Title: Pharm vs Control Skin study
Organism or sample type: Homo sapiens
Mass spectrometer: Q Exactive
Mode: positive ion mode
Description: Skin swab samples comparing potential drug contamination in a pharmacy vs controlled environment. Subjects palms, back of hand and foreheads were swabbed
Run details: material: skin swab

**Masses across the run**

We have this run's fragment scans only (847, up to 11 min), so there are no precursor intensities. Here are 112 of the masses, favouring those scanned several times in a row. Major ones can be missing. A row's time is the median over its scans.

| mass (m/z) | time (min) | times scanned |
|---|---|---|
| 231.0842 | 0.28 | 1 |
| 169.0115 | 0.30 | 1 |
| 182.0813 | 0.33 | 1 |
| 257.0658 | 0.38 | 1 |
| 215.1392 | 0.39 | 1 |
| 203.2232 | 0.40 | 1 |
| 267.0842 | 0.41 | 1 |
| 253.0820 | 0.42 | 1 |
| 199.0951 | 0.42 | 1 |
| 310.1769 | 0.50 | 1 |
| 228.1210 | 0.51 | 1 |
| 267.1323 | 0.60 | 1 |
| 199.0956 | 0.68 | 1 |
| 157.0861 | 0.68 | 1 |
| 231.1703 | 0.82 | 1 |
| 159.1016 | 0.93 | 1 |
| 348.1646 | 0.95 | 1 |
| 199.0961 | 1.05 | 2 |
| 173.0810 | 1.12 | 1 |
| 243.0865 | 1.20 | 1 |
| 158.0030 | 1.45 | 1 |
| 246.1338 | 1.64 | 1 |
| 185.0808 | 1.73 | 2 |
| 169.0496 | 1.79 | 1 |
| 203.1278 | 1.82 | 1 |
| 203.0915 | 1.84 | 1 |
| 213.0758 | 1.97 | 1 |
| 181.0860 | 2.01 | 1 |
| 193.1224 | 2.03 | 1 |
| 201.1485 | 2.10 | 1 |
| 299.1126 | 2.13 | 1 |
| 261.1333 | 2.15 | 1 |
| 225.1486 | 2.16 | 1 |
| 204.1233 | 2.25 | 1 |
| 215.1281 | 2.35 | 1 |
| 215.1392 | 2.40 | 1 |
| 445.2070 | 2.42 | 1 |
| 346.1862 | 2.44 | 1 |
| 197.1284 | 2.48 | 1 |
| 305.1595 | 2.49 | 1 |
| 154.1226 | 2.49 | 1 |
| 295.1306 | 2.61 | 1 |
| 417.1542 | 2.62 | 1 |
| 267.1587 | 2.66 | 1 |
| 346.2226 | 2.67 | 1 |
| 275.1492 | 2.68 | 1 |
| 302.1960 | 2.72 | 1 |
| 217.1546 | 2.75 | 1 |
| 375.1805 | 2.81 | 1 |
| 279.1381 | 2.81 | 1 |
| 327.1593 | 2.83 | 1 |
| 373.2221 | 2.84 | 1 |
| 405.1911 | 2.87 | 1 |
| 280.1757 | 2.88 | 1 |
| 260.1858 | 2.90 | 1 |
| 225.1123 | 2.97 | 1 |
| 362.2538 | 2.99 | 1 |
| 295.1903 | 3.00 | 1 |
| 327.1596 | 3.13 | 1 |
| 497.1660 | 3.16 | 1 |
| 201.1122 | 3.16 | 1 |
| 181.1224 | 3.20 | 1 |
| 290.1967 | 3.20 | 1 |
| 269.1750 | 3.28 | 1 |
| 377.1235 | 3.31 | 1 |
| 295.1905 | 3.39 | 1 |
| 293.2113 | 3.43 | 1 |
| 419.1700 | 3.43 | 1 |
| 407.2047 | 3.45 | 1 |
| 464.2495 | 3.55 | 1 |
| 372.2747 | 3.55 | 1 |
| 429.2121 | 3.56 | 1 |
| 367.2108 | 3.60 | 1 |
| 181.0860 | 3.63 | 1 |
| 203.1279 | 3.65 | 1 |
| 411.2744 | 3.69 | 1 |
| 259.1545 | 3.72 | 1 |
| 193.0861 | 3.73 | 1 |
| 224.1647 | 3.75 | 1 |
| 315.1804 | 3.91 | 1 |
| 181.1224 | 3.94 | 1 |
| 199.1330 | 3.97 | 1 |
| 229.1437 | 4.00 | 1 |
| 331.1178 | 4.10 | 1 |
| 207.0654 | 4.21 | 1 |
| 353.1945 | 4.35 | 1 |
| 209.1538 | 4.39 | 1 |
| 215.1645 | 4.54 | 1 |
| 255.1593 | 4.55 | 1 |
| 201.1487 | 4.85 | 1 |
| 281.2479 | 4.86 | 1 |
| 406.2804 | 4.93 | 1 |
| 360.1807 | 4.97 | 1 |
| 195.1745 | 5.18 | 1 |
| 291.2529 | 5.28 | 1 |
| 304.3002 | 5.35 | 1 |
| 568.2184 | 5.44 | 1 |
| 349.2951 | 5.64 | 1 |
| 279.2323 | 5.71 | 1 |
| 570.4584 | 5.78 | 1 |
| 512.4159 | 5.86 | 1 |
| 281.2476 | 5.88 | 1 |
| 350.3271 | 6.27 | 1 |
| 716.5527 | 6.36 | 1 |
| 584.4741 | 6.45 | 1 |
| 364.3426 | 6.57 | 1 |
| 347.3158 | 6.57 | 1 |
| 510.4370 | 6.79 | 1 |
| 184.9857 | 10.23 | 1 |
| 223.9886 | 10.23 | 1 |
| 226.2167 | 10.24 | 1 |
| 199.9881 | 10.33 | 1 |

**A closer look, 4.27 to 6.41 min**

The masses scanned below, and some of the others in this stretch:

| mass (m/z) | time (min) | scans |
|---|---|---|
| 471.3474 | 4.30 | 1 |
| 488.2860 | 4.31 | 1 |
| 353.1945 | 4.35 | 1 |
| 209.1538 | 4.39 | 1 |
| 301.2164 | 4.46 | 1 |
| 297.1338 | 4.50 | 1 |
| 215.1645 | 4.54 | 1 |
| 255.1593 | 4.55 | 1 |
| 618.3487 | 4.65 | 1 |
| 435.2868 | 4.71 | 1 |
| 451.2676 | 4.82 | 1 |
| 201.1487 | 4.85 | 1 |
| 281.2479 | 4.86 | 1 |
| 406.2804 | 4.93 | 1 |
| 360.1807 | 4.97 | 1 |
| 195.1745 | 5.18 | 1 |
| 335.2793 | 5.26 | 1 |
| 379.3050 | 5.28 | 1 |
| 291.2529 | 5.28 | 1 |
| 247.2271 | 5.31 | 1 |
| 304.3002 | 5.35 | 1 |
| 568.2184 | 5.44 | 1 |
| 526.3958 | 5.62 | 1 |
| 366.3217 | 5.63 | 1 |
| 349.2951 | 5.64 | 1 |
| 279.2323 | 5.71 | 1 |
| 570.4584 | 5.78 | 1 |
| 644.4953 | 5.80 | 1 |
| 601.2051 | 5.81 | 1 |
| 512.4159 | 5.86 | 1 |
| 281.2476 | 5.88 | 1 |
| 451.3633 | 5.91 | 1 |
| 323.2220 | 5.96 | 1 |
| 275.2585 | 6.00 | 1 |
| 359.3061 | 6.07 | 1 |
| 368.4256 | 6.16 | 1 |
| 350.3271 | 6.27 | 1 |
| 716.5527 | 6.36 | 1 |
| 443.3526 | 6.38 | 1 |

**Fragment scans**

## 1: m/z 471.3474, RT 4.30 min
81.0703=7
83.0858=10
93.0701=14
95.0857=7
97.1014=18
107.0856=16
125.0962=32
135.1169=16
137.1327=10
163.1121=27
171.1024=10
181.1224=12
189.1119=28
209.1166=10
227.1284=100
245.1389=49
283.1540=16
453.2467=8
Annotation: Tentative composition C30H47O4+. This ion alone may not settle the call. Confidence 0.86.
Peaks: 81.0703 C6H9+ | 83.0858 C6H11+ | 93.0701 C7H9+ | 95.0857 C7H11+ | 97.1014 C7H13+ | 107.0856 C8H11+ | 125.0962 C8H13O+ | 135.1169 C10H15+ | 137.1327 C10H17+ | 163.1121 C11H15O+ | 171.1024 C9H15O3+ | 181.1224 C11H17O2+ | 189.1119 C9H17O4+ | 209.1166 C12H17O3+ | 227.1284 C12H19O4+

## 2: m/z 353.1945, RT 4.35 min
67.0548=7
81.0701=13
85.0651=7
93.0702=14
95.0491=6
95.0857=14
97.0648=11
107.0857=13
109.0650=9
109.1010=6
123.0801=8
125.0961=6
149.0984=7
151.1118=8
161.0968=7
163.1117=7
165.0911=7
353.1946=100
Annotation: C17H30NaO6+; most likely C17H30O6 as [M+Na]+. No structure assigned. This ion alone may not settle the call. Confidence 0.78.
Peaks: 67.0548 C5H7+ | 81.0701 C6H9+ | 85.0651 C5H9O+ | 93.0702 C7H9+ | 95.0491 C6H7O+ | 95.0857 C7H11+ | 97.0648 C6H9O+ | 107.0857 C8H11+ | 109.0650 C7H9O+ | 109.1010 C8H13+ | 123.0801 C8H11O+ | 125.0961 C8H13O+ | 151.1118 C10H15O+ | 161.0968 C11H13O+ | 163.1117 C11H15O+ | 165.0911 C10H13O2+ | 353.1946 C17H30NaO6+ (precursor)

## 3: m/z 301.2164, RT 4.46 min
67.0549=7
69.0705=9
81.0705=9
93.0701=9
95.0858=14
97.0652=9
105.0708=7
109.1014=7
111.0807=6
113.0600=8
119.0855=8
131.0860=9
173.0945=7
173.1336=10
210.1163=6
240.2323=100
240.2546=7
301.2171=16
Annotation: Ion formula C20H29O2+; adduct and structure open. Much of the strong signal is not assigned to this ion.

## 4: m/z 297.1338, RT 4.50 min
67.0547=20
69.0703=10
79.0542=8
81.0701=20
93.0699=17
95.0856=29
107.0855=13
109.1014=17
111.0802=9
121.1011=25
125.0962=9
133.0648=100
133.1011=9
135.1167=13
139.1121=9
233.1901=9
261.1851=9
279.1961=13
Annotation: C15H21O6+; most likely C15H20O6 as [M+H]+. No structure assigned. Confidence 0.80.
Peaks: 67.0547 C5H7+ | 69.0703 C5H9+ | 79.0542 C6H7+ | 81.0701 C6H9+ | 93.0699 C7H9+ | 95.0856 C7H11+ | 107.0855 C8H11+ | 109.1014 C8H13+ | 111.0802 C7H11O+ | 121.1011 C9H13+ | 125.0962 C8H13O+ | 133.0648 C9H9O+ | 133.1011 C10H13+ | 135.1167 C10H15+ | 139.1121 C9H15O+

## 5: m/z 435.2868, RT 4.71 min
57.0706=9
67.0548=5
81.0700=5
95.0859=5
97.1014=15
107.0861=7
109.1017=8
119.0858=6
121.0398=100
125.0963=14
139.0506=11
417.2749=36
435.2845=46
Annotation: Formula candidates: C24H39N2O5+ 0.70. Assuming C24H39N2O5+: fragment formulas: 417.2749 C24H37N2O4+, 139.0506 C6H7N2O2+, 125.0963 C8H13O+, 121.0398 C6H5N2O+, 119.0858 C9H11+, 109.1017 C8H13+, 107.0861 C8H11+, 97.1014 C7H13+, 95.0859 C7H11+, 81.0700 C6H9+, 67.0548 C5H7+, 57.0706 C4H9+. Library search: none.

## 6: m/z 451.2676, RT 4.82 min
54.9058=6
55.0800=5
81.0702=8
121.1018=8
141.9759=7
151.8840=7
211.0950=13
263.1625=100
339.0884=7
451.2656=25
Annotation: Small ions: 121.1018 C9H13+, 81.0702 C6H9+. Formula: undetermined. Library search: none.

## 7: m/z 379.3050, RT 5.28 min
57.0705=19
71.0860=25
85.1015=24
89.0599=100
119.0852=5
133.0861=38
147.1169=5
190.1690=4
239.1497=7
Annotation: [M+H]+ of C20H42O6; a weak lead is 2-[2-[2-[2-(2-decoxyethoxy)ethoxy]ethoxy]ethoxy]ethanol, CCCCCCCCCCOCCOCCOCCOCCOCCO or something close to it. Confidence 0.60.
Peaks: 57.0705 C4H9+ | 71.0860 C5H11+ | 85.1015 C6H13+ | 89.0599 C4H9O2+ | 119.0852 C9H11+ | 133.0861 C6H13O3+ | 147.1169 C11H15+ | 239.1497 C10H23O6+

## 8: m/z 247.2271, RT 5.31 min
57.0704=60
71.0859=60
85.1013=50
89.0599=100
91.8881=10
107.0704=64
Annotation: [M+H]+ of C14H30O3; a weak lead is 2-(2-decoxyethoxy)ethanol, CCCCCCCCCCOCCOCCO or something close to it. Confidence 0.69.
Peaks: 57.0704 C4H9+ | 71.0859 C5H11+ | 85.1013 C6H13+ | 107.0704 C4H11O3+

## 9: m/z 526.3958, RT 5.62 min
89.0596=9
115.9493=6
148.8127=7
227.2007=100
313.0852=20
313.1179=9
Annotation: [M+NH4]+ of C26H52O9; a weak lead is CCCCCCCCCCCC(=O)OCCOCCOCCOCCOCCOCCOCCO or something close to it. A better scan would help confirm this. Confidence 0.66.
Peaks: 89.0596 C4H9O2+ | 227.2007 C14H27O2+

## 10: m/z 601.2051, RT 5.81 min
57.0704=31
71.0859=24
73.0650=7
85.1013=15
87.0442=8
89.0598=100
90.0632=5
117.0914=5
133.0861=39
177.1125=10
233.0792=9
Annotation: C32H34NaO10+; most likely C32H34O10 as [M+Na]+. No structure assigned. This ion alone may not settle the call. Confidence 0.84.
Peaks: 57.0704 C4H9+ | 71.0859 C5H11+ | 73.0650 C4H9O+ | 85.1013 C6H13+ | 87.0442 C4H7O2+ | 89.0598 C4H9O2+ | 117.0914 C6H13O2+ | 133.0861 C6H13O3+ | 177.1125 C8H17O4+ | 233.0792 C11H14NaO4+

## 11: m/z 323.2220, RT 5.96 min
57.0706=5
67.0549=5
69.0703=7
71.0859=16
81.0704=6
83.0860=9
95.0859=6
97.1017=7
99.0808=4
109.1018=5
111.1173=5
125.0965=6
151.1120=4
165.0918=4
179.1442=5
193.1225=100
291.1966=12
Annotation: C19H31O4+; most likely C19H30O4 as [M+H]+. No structure assigned. Confidence 0.86.
Peaks: 57.0706 C4H9+ | 67.0549 C5H7+ | 69.0703 C5H9+ | 71.0859 C5H11+ | 81.0704 C6H9+ | 83.0860 C6H11+ | 95.0859 C7H11+ | 97.1017 C7H13+ | 99.0808 C6H11O+ | 109.1018 C8H13+ | 111.1173 C8H15+ | 125.0965 C8H13O+ | 151.1120 C10H15O+ | 165.0918 C10H13O2+ | 179.1442 C12H19O+ | 193.1225 C12H17O2+ | 291.1966 C18H27O3+

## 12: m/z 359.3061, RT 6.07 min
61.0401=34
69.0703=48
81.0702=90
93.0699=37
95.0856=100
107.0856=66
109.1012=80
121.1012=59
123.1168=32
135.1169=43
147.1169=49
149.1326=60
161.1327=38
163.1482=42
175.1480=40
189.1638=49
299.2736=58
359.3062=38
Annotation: Tentative composition C23H39N2O+. A better scan would help confirm this. Confidence 0.81.
Peaks: 69.0703 C5H9+ | 81.0702 C6H9+ | 93.0699 C7H9+ | 95.0856 C7H11+ | 107.0856 C8H11+ | 109.1012 C8H13+ | 121.1012 C9H13+ | 123.1168 C9H15+ | 135.1169 C10H15+ | 147.1169 C11H15+ | 149.1326 C11H17+ | 161.1327 C12H17+ | 163.1482 C12H19+ | 175.1480 C13H19+ | 189.1638 C14H21+ | 299.2736 C22H35+ | 359.3062 C23H39N2O+ (precursor)

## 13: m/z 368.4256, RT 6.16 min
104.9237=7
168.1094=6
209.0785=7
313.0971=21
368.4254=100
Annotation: Tentative composition C25H54N+.

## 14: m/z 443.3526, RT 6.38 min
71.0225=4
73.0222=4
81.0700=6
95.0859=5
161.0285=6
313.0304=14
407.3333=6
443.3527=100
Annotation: Tentative composition C29H47O3+.

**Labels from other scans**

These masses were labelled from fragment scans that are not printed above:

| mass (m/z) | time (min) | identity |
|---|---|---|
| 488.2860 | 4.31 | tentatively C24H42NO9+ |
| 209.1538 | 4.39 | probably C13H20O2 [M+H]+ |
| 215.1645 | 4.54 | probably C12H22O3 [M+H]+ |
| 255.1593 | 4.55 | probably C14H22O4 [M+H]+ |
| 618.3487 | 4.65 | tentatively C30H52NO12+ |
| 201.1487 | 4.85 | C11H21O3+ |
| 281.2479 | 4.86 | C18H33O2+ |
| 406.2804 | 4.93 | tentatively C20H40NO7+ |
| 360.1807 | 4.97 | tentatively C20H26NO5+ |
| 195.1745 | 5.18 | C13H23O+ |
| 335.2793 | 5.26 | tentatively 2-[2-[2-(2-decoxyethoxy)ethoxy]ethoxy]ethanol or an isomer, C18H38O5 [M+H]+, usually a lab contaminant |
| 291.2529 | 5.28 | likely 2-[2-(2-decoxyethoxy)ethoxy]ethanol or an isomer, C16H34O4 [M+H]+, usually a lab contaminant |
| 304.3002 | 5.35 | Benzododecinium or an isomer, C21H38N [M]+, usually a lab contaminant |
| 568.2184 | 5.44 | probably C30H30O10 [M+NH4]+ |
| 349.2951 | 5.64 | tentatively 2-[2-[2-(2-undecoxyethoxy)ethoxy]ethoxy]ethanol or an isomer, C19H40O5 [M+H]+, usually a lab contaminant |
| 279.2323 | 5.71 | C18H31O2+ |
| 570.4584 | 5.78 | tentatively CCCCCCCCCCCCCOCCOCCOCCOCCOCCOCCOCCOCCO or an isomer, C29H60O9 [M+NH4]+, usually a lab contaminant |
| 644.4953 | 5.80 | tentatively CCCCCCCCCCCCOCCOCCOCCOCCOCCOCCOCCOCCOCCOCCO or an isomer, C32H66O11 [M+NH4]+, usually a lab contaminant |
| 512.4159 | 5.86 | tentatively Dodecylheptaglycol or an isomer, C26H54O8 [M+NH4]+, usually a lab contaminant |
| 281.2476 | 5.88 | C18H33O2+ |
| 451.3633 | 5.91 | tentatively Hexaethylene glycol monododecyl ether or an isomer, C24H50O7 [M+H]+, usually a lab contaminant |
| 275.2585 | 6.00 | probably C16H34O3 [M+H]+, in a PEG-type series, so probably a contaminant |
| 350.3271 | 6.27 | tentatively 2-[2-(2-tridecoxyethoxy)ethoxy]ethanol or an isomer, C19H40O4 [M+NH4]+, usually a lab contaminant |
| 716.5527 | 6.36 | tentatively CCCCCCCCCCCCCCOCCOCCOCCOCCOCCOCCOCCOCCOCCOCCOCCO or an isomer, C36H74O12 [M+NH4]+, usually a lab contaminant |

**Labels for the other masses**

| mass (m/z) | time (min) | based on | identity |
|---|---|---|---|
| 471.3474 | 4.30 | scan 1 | tentatively C30H47O4+ |
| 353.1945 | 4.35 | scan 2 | probably C17H30O6 [M+Na]+ |
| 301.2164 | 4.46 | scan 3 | probably C20H29O2+ (the spectrum may be mixed) |
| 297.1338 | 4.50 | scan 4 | probably C15H20O6 [M+H]+ |
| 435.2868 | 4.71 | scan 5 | no label |
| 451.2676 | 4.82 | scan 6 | no label |
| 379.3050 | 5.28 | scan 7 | tentatively 2-[2-[2-[2-(2-decoxyethoxy)ethoxy]ethoxy]ethoxy]ethanol or an isomer, C20H42O6 [M+H]+, usually a lab contaminant |
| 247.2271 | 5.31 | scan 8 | tentatively 2-(2-decoxyethoxy)ethanol or an isomer, C14H30O3 [M+H]+, usually a lab contaminant |
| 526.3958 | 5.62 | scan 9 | tentatively CCCCCCCCCCCC(=O)OCCOCCOCCOCCOCCOCCOCCO or an isomer, C26H52O9 [M+NH4]+, usually a lab contaminant |
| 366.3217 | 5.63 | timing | probably [M+NH4]+ of the molecule that gives 349.2951 (C19H40O5), usually a lab contaminant |
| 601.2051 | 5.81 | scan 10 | probably C32H34O10 [M+Na]+ |
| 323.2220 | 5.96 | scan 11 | probably C19H30O4 [M+H]+ |
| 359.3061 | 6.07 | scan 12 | tentatively C23H39N2O+ |
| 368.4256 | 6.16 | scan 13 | tentatively C25H54N+ |
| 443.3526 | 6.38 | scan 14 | tentatively C29H47O3+ |

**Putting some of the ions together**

- At 5.64 min, 2 masses probably come from one molecule, tentatively 2-[2-[2-(2-undecoxyethoxy)ethoxy]ethoxy]ethanol or an isomer (C19H40O5), usually a lab contaminant: 349.2951 [M+H]+ and 366.3217 [M+NH4]+.